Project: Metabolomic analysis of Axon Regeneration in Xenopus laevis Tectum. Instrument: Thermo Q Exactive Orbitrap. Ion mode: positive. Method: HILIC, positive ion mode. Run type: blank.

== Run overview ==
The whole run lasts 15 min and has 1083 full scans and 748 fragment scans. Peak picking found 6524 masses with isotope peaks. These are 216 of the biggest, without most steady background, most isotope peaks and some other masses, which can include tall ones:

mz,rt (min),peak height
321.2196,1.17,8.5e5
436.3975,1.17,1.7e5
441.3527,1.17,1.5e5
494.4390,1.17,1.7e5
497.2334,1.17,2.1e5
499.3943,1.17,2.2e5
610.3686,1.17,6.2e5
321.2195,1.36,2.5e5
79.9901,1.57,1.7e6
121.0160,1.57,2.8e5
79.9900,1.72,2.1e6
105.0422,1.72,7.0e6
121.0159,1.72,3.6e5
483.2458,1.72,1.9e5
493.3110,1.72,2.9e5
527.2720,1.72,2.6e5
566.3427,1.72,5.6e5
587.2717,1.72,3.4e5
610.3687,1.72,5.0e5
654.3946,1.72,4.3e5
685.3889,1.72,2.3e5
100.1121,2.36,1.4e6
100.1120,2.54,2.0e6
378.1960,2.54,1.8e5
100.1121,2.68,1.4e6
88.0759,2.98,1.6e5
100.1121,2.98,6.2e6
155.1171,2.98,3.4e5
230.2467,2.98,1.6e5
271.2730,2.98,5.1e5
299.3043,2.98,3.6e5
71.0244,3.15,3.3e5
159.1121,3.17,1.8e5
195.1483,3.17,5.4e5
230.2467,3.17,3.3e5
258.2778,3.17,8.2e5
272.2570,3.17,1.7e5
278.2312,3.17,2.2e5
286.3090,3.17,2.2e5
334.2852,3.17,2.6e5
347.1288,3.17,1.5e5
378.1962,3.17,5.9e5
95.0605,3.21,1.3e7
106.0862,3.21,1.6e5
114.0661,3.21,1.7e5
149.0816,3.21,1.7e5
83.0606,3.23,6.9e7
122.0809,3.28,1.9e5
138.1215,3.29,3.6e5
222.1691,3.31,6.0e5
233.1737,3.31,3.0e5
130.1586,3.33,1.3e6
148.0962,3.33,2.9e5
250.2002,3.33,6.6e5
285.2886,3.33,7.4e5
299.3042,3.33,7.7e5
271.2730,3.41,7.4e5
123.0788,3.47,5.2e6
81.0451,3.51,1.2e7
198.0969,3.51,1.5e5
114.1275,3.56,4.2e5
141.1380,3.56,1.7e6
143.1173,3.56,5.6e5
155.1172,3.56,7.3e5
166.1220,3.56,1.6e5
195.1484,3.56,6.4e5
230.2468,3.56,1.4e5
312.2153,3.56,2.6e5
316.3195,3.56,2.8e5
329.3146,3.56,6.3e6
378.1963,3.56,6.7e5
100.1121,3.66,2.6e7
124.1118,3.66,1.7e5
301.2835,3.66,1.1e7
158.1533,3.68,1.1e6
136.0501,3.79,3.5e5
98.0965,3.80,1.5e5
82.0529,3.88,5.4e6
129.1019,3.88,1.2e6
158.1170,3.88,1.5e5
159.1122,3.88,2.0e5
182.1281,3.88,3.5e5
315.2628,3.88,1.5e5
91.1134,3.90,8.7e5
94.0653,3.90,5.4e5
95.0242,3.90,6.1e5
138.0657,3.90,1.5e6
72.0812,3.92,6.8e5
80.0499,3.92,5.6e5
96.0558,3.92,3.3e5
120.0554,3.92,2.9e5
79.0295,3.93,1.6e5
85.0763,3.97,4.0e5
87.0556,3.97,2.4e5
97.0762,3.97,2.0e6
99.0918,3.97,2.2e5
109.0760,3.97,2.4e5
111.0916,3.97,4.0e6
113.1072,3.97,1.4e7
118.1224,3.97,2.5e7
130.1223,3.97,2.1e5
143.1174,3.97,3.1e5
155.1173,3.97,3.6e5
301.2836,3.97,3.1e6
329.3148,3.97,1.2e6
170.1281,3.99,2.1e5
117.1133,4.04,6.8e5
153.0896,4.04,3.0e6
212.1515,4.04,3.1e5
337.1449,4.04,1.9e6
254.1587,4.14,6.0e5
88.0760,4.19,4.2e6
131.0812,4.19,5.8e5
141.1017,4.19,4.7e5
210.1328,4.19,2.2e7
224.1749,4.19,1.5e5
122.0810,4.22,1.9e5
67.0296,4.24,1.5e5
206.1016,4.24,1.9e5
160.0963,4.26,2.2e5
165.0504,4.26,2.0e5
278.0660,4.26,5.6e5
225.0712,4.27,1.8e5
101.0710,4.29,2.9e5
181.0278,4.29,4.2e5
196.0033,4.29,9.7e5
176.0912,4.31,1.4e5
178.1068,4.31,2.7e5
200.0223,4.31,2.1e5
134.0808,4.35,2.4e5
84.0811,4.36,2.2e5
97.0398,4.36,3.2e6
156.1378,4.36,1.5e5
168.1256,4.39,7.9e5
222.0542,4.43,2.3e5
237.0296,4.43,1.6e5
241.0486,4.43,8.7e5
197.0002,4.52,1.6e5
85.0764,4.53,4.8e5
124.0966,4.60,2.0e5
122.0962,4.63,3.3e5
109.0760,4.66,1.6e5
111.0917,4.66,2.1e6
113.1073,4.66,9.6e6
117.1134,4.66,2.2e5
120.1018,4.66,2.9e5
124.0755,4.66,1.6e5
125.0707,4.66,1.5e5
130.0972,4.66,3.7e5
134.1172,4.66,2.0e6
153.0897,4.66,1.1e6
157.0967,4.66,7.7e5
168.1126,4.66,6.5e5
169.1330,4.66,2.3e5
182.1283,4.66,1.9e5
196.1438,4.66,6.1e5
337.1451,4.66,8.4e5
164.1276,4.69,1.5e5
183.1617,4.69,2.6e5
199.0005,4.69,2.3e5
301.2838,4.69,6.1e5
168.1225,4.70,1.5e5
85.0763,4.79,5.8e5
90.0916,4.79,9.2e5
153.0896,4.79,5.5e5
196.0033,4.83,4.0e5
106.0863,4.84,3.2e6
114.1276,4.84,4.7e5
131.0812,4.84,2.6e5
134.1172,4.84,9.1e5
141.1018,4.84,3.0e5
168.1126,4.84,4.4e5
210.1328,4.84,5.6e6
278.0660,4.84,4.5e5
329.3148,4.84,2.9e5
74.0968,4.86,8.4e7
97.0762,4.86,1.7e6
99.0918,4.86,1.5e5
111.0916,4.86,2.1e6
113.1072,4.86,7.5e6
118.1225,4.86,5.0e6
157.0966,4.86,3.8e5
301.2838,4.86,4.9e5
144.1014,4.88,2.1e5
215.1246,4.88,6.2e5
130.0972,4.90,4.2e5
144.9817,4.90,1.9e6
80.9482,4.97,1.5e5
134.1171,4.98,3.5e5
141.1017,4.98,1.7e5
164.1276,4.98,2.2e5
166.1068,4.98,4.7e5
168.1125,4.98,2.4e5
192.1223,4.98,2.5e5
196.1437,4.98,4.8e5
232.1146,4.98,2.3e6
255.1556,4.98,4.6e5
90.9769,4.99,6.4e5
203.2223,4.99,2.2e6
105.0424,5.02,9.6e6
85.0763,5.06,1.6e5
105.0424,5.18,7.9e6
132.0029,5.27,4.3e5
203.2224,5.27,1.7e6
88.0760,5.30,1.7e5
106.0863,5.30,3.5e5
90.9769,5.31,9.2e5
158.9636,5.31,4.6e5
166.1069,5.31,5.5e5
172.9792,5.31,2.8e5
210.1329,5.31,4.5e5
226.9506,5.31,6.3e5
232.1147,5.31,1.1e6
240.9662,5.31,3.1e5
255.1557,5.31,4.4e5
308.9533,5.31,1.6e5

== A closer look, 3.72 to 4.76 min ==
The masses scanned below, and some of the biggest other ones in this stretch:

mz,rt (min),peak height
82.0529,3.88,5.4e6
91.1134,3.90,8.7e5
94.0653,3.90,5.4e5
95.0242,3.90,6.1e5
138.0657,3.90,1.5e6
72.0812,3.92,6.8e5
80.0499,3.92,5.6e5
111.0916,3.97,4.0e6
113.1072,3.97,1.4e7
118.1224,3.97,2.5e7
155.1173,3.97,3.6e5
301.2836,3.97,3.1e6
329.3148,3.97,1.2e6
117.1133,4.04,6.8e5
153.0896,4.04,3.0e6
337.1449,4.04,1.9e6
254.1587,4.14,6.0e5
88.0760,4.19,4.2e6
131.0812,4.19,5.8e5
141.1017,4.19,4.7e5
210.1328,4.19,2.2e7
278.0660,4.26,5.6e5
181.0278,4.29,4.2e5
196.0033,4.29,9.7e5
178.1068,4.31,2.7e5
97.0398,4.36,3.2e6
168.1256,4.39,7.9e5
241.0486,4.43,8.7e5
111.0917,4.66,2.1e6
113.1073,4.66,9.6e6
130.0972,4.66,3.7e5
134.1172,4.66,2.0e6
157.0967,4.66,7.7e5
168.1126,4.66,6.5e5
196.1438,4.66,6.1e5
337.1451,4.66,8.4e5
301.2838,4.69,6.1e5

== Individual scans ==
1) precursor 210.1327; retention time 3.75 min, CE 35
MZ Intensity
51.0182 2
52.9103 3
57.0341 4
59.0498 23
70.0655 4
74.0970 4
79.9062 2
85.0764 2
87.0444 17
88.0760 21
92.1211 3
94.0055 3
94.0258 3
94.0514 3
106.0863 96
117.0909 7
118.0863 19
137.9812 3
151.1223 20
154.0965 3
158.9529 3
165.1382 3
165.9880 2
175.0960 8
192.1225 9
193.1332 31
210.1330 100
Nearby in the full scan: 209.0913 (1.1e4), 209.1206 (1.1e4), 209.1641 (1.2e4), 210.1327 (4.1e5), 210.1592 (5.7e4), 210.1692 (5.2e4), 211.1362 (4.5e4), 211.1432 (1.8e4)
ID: [M+H]+ of C8H19NO5; a weak lead is bis-tris, OCCN(CCO)C(CO)(CO)CO or something close to it. (p = 0.57).
Peak formulas, by exact mass: m/z 210.1330 precursor; m/z 192.1225 C8H18NO4+ loss of H2O; m/z 175.0960 C8H15O4+ loss of H2O + NH3; m/z 118.0863 C5H12NO2+ loss of C3H8O3; m/z 117.0909 C6H13O2+ loss of C2H7NO3; m/z 106.0863 C4H12NO2+ loss of C4H8O3; m/z 88.0760 C4H10NO+ loss of C4H10O4; m/z 87.0444 C4H7O2+; m/z 70.0655 C4H8N+; m/z 59.0498 C3H7O+ loss of C5H13NO4; m/z 57.0341 C3H5O+
Candidates for C8H19NO5 [M+H]+, with the chance of each: bis-tris, OCCN(CCO)C(CO)(CO)CO (29%); other (71%)

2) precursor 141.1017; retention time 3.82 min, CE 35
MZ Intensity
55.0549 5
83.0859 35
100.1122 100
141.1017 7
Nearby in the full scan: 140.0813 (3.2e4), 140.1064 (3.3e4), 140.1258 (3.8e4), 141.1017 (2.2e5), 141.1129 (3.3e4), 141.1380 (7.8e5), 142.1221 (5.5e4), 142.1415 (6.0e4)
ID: Tentative composition C7H13N2O+. Much of the strong signal is not assigned to this ion. The spectrum may be mixed.

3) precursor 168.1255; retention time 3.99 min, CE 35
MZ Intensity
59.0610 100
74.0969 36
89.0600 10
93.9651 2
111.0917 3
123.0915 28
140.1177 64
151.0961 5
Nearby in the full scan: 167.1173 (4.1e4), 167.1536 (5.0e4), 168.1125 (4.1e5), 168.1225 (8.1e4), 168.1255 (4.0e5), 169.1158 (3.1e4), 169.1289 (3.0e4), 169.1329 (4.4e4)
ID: Not annotated. The spectrum may be mixed.

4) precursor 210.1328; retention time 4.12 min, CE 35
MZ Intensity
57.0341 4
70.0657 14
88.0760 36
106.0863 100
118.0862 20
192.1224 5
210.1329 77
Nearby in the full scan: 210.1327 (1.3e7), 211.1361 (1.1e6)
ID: [M+H]+ of C8H19NO5, probably bis-tris, OCCN(CCO)C(CO)(CO)CO. (p = 0.87). Class: Organonitrogen compounds.
Peak formulas, by exact mass: m/z 210.1329 precursor; m/z 192.1224 C8H18NO4+ loss of H2O; m/z 118.0862 C5H12NO2+ loss of C3H8O3; m/z 106.0863 C4H12NO2+ (piece *N(CCO)CCO); m/z 88.0760 C4H10NO+ loss of C4H10O4; m/z 70.0657 C4H8N+
Candidates for C8H19NO5 [M+H]+, with the chance of each: bis-tris, OCCN(CCO)C(CO)(CO)CO (87%); other (13%)

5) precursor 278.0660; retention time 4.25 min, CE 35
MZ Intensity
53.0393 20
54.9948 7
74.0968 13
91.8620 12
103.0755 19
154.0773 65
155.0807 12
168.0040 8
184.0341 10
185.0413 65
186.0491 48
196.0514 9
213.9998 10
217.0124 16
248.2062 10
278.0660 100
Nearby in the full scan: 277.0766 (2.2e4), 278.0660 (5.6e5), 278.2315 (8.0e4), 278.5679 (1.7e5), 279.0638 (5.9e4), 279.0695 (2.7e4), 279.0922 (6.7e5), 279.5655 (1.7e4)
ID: Reads as multiply charged ion. This ion alone may not settle the call. (p = 0.90)

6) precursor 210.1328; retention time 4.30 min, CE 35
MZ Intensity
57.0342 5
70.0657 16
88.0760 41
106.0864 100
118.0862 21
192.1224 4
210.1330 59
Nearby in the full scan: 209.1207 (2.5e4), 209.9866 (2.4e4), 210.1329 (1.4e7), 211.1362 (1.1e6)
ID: [M+H]+ of C8H19NO5, probably bis-tris, OCCN(CCO)C(CO)(CO)CO. (p = 0.87). Class: Organonitrogen compounds.
Peak formulas, by exact mass: m/z 210.1330 precursor; m/z 118.0862 C5H12NO2+ loss of C3H8O3; m/z 106.0864 C4H12NO2+ (piece *N(CCO)CCO); m/z 88.0760 C4H10NO+ loss of C4H10O4; m/z 70.0657 C4H8N+; m/z 57.0342 C3H5O+
Candidates for C8H19NO5 [M+H]+, with the chance of each: bis-tris, OCCN(CCO)C(CO)(CO)CO (87%); other (13%)

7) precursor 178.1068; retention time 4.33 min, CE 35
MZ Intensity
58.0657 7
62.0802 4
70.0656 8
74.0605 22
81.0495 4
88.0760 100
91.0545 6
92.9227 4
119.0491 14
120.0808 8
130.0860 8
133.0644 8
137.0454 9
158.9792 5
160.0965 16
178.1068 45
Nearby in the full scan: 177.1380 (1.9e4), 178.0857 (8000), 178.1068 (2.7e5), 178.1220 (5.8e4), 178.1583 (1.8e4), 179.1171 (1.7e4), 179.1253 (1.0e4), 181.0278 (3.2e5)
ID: C7H16NO4+; most likely C7H15NO4 as [M+H]+. No structure assigned. (p = 0.82).
Peak formulas, by exact mass: m/z 178.1068 precursor; m/z 160.0965 C7H14NO3+ loss of H2O; m/z 130.0860 C6H12NO2+ loss of CH4O2; m/z 88.0760 C4H10NO+ loss of C3H6O3; m/z 74.0605 C3H8NO+ loss of C4H8O3; m/z 70.0656 C4H8N+ loss of C3H8O4; m/z 58.0657 C3H8N+ loss of C4H8O4
Candidates for C7H15NO4 [M+H]+, with the chance of each: CC(CO)NC(C(=O)O)C(C)O (24%); CC(NC(C)(C)C(=O)O)C(O)O (16%); CC(O)CNC(C(=O)O)C(C)O (9%); other (51%)

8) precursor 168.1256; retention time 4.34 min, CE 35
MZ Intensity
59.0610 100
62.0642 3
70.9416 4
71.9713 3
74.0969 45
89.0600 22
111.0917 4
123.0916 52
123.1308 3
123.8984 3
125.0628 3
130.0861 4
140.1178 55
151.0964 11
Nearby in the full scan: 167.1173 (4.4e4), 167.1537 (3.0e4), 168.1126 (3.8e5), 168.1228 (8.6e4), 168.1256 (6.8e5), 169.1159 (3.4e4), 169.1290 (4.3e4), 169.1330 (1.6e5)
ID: No annotation.

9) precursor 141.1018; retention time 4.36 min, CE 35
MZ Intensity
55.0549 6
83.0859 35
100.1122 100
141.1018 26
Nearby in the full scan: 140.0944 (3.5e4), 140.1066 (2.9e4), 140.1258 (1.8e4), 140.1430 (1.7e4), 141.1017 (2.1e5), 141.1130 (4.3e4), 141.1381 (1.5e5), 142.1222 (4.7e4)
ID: Tentative composition C7H13N2O+. Much of the strong signal is not assigned to this ion.

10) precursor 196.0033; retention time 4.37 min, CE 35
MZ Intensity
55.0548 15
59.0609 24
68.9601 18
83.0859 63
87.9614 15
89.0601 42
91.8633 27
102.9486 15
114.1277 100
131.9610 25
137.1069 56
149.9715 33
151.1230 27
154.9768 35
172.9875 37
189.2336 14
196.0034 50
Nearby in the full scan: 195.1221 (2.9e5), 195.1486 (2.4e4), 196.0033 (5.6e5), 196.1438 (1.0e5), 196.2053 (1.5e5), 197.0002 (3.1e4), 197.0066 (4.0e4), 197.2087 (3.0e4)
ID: No confident match or formula.

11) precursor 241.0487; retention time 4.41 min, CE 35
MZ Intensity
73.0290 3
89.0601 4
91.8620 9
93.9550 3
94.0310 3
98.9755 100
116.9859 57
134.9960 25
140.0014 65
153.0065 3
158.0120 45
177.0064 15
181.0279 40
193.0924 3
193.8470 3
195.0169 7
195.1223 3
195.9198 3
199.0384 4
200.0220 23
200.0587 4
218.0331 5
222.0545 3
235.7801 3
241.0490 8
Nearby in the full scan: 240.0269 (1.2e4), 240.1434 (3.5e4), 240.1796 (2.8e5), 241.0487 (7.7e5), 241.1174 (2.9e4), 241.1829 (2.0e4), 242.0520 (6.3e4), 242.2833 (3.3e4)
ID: Likely calcium adduct ion: CaC8H13N2O4+. (p = 0.88)

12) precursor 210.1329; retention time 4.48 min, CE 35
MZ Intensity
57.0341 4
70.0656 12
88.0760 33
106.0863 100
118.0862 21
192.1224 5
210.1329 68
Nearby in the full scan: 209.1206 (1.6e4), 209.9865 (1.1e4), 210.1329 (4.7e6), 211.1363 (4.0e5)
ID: [M+H]+ of C8H19NO5, probably bis-tris, OCCN(CCO)C(CO)(CO)CO. (p = 0.87). Class: Organonitrogen compounds.
Peak formulas, by exact mass: m/z 210.1329 precursor; m/z 192.1224 C8H18NO4+ loss of H2O; m/z 118.0862 C5H12NO2+ loss of C3H8O3; m/z 106.0863 C4H12NO2+ (piece *N(CCO)CCO); m/z 88.0760 C4H10NO+ loss of C4H10O4; m/z 70.0656 C4H8N+
Candidates for C8H19NO5 [M+H]+, with the chance of each: bis-tris, OCCN(CCO)C(CO)(CO)CO (87%); other (13%)

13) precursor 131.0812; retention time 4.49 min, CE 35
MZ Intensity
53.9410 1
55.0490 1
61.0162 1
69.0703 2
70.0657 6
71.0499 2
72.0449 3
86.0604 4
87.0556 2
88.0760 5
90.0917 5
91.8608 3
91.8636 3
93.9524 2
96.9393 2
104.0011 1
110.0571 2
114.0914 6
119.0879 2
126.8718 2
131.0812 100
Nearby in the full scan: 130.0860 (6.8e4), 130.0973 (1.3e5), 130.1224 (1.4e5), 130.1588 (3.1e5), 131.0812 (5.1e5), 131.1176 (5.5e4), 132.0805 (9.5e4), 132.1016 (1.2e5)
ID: The ion is C5H11N2O2+. This scan alone may not settle the call.

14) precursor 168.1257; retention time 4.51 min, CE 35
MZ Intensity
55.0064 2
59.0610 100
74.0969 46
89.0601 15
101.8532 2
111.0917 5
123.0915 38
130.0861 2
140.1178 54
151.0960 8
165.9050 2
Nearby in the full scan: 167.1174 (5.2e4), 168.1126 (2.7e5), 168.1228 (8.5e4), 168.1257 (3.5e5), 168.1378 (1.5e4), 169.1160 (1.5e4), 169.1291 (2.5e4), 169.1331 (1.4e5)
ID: Not annotated. The spectrum may be mixed.

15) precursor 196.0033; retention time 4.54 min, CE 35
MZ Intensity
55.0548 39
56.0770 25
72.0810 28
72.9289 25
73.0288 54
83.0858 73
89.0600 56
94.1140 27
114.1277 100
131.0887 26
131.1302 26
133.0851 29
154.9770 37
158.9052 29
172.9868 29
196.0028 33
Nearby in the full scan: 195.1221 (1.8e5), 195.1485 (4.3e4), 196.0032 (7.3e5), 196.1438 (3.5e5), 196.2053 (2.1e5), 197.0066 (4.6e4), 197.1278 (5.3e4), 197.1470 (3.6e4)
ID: No confident match or formula.

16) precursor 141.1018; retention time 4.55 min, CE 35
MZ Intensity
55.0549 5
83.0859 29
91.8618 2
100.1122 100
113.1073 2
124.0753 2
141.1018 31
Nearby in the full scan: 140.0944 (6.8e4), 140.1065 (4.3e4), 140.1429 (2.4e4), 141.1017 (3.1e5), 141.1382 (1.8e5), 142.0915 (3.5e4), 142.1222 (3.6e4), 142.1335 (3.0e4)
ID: Tentative composition C7H13N2O+. Much of the strong signal is not assigned to this ion.

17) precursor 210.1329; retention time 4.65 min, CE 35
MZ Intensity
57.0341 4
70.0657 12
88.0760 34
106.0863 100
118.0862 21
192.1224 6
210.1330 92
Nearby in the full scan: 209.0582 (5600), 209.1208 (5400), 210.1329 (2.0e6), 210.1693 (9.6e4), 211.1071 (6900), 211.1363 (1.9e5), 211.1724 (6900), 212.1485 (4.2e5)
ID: [M+H]+ of C8H19NO5, probably bis-tris, OCCN(CCO)C(CO)(CO)CO. (p = 0.87). Class: Organonitrogen compounds.
Peak formulas, by exact mass: m/z 210.1330 precursor; m/z 192.1224 C8H18NO4+ loss of H2O; m/z 118.0862 C5H12NO2+ loss of C3H8O3; m/z 106.0863 C4H12NO2+ (piece *N(CCO)CCO); m/z 88.0760 C4H10NO+ loss of C4H10O4; m/z 70.0657 C4H8N+
Candidates for C8H19NO5 [M+H]+, with the chance of each: bis-tris, OCCN(CCO)C(CO)(CO)CO (87%); other (13%)

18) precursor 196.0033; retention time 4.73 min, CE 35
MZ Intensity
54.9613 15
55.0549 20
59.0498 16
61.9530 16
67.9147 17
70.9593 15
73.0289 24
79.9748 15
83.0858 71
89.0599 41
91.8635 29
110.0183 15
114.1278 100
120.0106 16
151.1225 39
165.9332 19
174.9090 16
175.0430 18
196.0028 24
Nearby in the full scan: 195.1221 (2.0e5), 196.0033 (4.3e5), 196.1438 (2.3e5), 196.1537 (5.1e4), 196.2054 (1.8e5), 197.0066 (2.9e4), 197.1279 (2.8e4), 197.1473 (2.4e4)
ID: Unassigned. The spectrum may be mixed.

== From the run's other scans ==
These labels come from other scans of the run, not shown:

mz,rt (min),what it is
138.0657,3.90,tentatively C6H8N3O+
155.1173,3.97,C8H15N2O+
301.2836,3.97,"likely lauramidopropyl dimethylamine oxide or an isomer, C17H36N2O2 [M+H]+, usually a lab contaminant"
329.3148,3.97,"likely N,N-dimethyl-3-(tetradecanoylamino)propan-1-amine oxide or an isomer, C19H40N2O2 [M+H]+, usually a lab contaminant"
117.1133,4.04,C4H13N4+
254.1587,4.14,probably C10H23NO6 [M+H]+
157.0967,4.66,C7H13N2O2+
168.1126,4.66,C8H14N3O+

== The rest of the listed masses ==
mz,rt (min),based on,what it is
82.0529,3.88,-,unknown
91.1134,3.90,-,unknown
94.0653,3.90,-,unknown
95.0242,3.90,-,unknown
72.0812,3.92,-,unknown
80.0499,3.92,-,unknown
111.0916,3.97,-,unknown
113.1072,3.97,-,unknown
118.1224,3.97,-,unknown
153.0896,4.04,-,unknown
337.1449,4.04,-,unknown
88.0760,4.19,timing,"probably an in-source fragment of the molecule that gives 210.1328 (likely bis-tris), usually a lab contaminant"
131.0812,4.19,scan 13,probably C5H11N2O2+
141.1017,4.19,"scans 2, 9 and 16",tentatively C7H13N2O+ (the spectrum may be mixed)
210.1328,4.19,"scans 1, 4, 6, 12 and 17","likely bis-tris, C8H19NO5 [M+H]+, usually a lab contaminant"
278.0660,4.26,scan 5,probably a multiply charged ion
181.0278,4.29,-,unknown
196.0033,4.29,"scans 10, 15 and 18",unknown
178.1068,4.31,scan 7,probably C7H15NO4 [M+H]+
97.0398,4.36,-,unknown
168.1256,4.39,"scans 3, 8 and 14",unknown
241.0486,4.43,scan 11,probably a calcium adduct ion
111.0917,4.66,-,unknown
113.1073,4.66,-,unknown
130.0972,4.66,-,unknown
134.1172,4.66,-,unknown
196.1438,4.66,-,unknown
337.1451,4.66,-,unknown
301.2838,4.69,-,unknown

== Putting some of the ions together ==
- At 4.19 min, 2 masses probably come from one molecule, likely bis-tris (C8H19NO5), usually a lab contaminant: 210.1328 [M+H]+ and 88.0760 fragment.